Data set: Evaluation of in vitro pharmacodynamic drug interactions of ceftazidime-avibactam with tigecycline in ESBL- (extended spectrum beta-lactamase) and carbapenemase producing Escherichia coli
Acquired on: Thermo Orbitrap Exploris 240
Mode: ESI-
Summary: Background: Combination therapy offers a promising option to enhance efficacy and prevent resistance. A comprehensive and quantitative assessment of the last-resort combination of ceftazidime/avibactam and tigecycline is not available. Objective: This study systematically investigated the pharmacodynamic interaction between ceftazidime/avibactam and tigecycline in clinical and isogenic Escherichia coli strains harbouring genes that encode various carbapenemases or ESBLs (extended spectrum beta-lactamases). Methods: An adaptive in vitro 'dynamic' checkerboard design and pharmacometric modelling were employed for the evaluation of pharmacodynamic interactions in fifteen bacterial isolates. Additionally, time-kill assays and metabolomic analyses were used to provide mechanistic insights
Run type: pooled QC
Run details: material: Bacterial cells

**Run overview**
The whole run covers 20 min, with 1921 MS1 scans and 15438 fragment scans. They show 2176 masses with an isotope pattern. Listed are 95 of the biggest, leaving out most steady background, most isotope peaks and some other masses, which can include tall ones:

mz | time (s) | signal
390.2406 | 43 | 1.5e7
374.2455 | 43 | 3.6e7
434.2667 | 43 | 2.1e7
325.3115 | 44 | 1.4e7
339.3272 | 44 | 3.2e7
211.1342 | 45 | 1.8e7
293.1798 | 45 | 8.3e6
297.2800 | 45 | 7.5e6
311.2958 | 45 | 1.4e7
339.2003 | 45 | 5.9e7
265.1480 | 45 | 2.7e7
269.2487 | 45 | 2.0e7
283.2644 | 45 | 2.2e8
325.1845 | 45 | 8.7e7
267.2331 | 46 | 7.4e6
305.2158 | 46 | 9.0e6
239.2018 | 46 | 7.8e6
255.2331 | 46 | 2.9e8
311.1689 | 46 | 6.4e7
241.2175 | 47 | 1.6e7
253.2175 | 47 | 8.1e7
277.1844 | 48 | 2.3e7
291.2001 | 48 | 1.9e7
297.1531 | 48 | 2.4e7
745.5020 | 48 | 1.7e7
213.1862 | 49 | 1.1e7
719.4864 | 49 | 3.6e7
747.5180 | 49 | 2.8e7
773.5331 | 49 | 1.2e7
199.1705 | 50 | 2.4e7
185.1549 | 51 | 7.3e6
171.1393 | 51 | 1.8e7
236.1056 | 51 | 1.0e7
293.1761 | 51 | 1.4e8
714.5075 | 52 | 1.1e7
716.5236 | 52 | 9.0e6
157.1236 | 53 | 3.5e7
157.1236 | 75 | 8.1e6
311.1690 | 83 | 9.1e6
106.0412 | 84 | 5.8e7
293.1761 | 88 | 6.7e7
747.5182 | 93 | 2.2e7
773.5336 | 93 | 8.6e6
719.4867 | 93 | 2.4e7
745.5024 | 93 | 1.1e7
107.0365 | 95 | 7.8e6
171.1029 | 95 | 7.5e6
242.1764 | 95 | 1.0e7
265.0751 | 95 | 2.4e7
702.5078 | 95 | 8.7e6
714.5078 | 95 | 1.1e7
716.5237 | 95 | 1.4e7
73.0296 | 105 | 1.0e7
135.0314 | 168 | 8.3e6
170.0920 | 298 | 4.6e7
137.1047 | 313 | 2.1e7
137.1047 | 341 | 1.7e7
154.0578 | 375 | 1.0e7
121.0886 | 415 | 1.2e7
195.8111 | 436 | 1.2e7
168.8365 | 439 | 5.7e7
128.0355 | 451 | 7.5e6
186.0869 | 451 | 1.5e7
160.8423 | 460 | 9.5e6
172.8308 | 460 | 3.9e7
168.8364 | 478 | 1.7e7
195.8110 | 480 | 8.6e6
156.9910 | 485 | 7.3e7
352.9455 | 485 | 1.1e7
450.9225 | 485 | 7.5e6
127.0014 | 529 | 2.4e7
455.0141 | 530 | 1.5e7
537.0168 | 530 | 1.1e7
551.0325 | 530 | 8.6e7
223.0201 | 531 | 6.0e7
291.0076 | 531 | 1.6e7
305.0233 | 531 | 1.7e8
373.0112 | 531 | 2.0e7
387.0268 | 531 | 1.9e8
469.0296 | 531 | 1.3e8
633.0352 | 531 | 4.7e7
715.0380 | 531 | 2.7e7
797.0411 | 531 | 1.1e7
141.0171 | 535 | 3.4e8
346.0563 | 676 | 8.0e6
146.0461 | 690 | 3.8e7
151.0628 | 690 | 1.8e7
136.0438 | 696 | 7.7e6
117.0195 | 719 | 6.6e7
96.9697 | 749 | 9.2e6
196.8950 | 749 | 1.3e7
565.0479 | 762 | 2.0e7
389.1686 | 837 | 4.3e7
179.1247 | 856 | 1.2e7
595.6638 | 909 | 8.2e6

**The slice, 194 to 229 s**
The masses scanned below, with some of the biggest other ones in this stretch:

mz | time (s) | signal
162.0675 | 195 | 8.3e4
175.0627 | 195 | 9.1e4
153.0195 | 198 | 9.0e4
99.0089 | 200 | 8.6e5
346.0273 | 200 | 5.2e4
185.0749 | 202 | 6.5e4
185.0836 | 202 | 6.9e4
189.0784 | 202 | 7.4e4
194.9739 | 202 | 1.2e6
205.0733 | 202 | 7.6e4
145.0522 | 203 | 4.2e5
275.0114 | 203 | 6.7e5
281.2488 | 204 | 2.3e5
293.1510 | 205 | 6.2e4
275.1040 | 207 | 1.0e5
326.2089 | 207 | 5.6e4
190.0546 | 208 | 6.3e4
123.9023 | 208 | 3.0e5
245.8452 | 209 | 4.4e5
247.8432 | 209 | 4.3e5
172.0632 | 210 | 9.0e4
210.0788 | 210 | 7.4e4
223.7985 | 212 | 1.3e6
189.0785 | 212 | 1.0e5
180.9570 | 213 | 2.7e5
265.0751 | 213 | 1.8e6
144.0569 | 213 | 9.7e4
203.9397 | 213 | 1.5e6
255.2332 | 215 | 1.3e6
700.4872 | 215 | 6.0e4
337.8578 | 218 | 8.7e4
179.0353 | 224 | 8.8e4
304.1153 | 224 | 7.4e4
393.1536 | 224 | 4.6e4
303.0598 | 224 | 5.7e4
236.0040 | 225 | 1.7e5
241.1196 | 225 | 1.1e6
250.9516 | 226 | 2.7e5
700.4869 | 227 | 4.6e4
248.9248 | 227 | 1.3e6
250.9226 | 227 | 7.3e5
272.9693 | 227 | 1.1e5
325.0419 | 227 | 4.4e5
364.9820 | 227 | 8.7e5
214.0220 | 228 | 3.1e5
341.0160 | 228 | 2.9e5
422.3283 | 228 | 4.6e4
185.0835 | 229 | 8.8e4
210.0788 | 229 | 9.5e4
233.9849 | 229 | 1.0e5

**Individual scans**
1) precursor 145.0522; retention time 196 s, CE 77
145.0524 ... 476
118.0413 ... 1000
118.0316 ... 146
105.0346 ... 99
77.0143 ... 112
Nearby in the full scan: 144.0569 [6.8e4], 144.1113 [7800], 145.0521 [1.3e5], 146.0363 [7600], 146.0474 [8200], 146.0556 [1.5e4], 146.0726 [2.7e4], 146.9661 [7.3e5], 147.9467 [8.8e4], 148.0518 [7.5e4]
Likely formula C7H6N4 ([M-H]-, ion C7H5N4-).
Peak assignments:
77.0143: C4HN2- loss of C3H4N2
118.0413: C6H4N3- loss of HCN
145.0524: C7H5N4- precursor
Candidates for C7H6N4 [M-H]-, with the chance of each:
2-(1H-pyrazol-5-yl)pyrazine, c1cnc(-c2ccn[nH]2)cn1, p=0.14
none of these, p=0.86

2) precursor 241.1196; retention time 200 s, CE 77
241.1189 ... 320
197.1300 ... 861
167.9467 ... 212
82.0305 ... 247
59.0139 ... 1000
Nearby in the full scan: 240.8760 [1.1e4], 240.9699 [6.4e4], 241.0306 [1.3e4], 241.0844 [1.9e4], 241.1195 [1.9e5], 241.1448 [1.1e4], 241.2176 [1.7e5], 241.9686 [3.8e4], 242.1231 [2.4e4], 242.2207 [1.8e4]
Likely formula C11H18N2O4 ([M-H]-, ion C11H17N2O4-). The spectrum may be mixed.
Peak assignments:
59.0139: C2H3O2-
82.0305: C4H4NO-
197.1300: C10H17N2O2- loss of CO2
241.1189: C11H17N2O4- precursor
Candidates for C11H18N2O4 [M-H]-, with the chance of each:
Pyroglutamylleucine, CC(C)CC(NC(=O)C1CCC(=O)N1)C(=O)O, p=0.28
PyroglutamylIsoleucine, CCC(C)C(NC(=O)C1CCC(=O)N1)C(=O)O, p=0.05
O=C(O)CC1CCCN1C(=O)N1CCC(O)C1, p=0.03
none of these, p=0.64

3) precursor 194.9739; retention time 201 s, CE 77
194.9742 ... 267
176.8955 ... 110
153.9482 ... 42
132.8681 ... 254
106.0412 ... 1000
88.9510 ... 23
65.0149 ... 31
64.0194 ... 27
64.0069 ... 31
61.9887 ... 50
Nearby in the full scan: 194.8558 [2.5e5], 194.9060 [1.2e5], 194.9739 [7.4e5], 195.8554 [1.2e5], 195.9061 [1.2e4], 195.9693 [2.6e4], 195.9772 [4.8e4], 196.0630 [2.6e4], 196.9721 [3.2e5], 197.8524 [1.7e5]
Likely inorganic or metal-containing ion. This scan alone may not settle the call.

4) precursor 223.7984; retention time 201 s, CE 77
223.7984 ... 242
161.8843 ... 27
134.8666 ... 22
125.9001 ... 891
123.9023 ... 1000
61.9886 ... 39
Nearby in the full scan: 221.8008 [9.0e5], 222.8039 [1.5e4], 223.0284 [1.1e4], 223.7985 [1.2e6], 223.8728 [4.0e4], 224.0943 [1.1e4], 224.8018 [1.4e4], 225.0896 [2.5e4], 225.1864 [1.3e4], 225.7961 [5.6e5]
Likely inorganic or metal-containing ion.

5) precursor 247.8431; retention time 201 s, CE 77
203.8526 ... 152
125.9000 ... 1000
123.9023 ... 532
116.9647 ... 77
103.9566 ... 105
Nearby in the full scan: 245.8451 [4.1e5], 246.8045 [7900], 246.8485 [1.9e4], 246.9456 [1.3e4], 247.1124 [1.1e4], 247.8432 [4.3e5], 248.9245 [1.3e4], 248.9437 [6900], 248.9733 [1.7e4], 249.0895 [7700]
Likely inorganic or metal-containing ion.

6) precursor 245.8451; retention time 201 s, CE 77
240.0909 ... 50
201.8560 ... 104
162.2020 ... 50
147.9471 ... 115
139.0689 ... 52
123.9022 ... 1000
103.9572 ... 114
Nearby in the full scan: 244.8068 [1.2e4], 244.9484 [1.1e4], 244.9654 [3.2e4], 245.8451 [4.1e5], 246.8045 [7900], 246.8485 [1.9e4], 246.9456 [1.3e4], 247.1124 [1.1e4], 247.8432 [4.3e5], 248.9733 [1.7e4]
Likely inorganic or metal-containing ion.

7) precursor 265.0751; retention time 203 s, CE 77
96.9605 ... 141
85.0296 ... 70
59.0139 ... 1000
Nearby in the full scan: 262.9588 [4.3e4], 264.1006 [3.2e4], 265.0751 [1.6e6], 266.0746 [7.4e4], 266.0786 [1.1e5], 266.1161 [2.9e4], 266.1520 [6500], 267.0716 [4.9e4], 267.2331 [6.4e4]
Likely formula C10H18O6S ([M-H]-, ion C10H17O6S-). This scan alone may not settle the call.
Peak assignments:
59.0139: C2H3O2-
85.0296: C4H5O2-
96.9605: HO4S-

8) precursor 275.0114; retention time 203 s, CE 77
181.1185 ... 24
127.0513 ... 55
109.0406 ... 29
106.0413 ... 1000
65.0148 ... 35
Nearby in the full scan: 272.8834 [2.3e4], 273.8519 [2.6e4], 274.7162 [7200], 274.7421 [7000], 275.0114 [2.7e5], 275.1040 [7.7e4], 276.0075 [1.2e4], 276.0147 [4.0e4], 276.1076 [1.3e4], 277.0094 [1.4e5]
Formula candidates: C9H9Cl2N4O2- 0.16.

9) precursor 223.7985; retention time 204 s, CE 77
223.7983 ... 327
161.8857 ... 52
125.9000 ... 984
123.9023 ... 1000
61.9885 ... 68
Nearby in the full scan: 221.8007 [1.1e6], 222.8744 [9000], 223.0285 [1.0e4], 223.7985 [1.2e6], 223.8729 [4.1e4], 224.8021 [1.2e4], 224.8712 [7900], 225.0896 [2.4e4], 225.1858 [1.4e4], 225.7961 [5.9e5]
Likely inorganic or metal-containing ion.

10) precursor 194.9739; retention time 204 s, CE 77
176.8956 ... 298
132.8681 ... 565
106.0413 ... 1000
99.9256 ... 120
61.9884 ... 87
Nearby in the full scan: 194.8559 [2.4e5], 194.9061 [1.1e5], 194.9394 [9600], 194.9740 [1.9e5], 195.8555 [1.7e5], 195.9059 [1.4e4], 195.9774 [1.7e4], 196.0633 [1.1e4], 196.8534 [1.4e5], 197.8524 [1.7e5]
Likely inorganic or metal-containing ion. This scan alone may not settle the call. The spectrum may be mixed.

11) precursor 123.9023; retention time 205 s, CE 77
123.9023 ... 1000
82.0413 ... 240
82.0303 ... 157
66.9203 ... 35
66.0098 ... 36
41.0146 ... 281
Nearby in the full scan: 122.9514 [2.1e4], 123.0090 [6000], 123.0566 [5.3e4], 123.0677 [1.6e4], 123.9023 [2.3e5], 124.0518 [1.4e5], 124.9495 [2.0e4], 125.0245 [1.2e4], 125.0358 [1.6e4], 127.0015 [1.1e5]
Not annotated.

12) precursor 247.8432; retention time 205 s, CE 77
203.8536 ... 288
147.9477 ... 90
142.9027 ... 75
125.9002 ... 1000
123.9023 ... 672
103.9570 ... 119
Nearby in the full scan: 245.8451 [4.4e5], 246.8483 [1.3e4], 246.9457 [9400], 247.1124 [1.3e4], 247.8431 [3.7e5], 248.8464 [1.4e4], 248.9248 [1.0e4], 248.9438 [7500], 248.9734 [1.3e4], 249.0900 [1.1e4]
Likely inorganic or metal-containing ion.

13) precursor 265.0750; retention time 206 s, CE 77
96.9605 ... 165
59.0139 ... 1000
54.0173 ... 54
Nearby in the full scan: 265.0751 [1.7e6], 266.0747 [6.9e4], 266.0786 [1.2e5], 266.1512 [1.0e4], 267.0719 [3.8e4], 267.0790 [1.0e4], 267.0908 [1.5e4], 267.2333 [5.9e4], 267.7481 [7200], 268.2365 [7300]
Ion formula probably C10H17O6S-.
Peak assignments:
59.0139: C2H3O2-
96.9605: HO4S-

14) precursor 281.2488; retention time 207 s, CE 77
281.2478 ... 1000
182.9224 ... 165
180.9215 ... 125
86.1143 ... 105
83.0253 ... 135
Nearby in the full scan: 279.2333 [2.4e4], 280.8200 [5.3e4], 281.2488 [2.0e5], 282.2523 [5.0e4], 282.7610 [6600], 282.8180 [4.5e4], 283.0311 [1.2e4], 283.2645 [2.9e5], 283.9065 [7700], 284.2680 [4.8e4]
The ion is C18H33O2-.

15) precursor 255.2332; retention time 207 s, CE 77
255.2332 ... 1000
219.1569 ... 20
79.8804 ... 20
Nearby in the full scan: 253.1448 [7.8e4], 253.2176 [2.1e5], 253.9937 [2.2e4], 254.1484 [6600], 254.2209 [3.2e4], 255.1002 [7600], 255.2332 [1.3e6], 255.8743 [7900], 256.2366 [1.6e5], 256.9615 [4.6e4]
The ion is C16H31O2-. This scan alone may not settle the call.

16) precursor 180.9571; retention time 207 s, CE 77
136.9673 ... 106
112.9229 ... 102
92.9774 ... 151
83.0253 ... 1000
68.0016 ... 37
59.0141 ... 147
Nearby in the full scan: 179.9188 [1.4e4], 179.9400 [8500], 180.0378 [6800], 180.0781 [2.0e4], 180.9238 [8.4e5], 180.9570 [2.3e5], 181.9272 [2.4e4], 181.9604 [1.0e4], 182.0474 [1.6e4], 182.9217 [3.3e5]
Formula candidates: C3H3ClN2O3P- 0.08. The spectrum may be mixed.

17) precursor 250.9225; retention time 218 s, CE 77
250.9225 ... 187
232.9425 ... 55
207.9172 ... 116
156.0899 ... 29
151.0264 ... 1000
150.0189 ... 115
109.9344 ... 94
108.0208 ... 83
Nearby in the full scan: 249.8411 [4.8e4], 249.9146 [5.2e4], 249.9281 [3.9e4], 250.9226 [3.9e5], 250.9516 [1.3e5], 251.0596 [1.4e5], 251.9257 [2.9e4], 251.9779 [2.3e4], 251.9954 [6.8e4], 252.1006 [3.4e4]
Mass differences fit HNCO to 207.9172.

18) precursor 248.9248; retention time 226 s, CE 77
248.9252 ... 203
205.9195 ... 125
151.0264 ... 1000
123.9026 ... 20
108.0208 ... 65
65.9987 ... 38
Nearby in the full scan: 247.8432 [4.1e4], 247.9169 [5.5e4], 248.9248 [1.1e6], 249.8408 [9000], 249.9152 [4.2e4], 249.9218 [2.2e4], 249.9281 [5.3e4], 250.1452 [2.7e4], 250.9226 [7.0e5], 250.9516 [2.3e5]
Mass differences fit HNCO to 205.9195.

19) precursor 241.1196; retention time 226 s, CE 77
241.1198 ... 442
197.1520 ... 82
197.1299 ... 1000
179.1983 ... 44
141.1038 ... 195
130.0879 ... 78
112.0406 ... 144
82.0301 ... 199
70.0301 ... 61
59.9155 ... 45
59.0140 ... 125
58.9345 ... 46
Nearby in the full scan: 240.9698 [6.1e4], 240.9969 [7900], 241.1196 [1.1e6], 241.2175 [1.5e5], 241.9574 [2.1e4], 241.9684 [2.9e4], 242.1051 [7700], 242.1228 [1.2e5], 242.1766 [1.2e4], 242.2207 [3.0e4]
Likely formula C11H18N2O4 ([M-H]-, ion C11H17N2O4-).
Peak assignments:
59.0140: C2H3O2-
70.0301: C3H4NO-
82.0301: C4H4NO-
112.0406: C5H6NO2-
130.0879: C6H12NO2-
141.1038: C7H13N2O-
197.1299: C10H17N2O2- loss of CO2
241.1198: C11H17N2O4- precursor
Candidates for C11H18N2O4 [M-H]-, with the chance of each:
Pyroglutamylleucine, CC(C)CC(NC(=O)C1CCC(=O)N1)C(=O)O, p=0.41
PyroglutamylIsoleucine, CCC(C)C(NC(=O)C1CCC(=O)N1)C(=O)O, p=0.28
2-[(5-oxopyrrolidine-2-carbonyl)amino]hexanoic acid, CCCCC(NC(=O)C1CCC(=O)N1)C(=O)O, p=0.05
none of these, p=0.26

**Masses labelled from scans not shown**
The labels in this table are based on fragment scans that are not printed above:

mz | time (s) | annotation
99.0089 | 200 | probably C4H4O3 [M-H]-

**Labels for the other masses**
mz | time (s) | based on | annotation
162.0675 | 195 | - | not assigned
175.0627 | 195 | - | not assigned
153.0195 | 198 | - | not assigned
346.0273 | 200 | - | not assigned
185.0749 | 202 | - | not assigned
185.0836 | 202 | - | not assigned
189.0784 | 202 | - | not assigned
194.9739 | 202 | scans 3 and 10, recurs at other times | probably an inorganic or metal-containing ion (perhaps background, or a peak's tail)
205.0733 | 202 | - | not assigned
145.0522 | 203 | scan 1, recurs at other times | probably C7H6N4 [M-H]- (perhaps background, or a peak's tail)
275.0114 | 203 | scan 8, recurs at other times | not assigned (perhaps background, or a peak's tail)
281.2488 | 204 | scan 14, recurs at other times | probably C18H33O2- (perhaps background, or a peak's tail)
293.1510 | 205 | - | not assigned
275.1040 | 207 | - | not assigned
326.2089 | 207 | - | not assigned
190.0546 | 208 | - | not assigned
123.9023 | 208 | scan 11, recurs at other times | not assigned (perhaps background, or a peak's tail)
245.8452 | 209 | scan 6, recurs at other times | probably an inorganic or metal-containing ion (perhaps background, or a peak's tail)
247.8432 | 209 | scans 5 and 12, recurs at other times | probably an inorganic or metal-containing ion (perhaps background, or a peak's tail)
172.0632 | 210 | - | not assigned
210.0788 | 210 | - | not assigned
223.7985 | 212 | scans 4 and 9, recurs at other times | probably an inorganic or metal-containing ion (perhaps background, or a peak's tail)
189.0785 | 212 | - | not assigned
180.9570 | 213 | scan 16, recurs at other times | not assigned (perhaps background, or a peak's tail)
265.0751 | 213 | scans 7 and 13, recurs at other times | probably C10H18O6S [M-H]- (perhaps background, or a peak's tail)
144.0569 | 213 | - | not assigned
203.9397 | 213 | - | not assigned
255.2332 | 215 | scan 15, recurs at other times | probably C16H31O2- (perhaps background, or a peak's tail)
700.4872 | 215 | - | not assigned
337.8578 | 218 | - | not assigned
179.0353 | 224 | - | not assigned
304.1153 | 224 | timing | probably [M+NO3]- of the molecule that gives 241.1196 (C11H18N2O4)
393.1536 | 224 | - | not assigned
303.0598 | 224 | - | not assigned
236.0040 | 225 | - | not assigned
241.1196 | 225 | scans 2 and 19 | probably C11H18N2O4 [M-H]- (the spectrum may be mixed)
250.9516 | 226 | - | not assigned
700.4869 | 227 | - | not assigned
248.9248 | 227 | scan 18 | not assigned
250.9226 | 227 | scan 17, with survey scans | probably an isotope peak of 248.9248
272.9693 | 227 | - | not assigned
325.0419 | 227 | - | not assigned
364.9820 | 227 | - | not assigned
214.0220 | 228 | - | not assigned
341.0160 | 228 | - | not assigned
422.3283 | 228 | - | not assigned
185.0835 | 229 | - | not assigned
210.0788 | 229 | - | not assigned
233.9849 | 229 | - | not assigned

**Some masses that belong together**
- At 225 s, 2 masses probably come from one molecule, C11H18N2O4: 241.1196 [M-H]- and 304.1153 [M+NO3]-.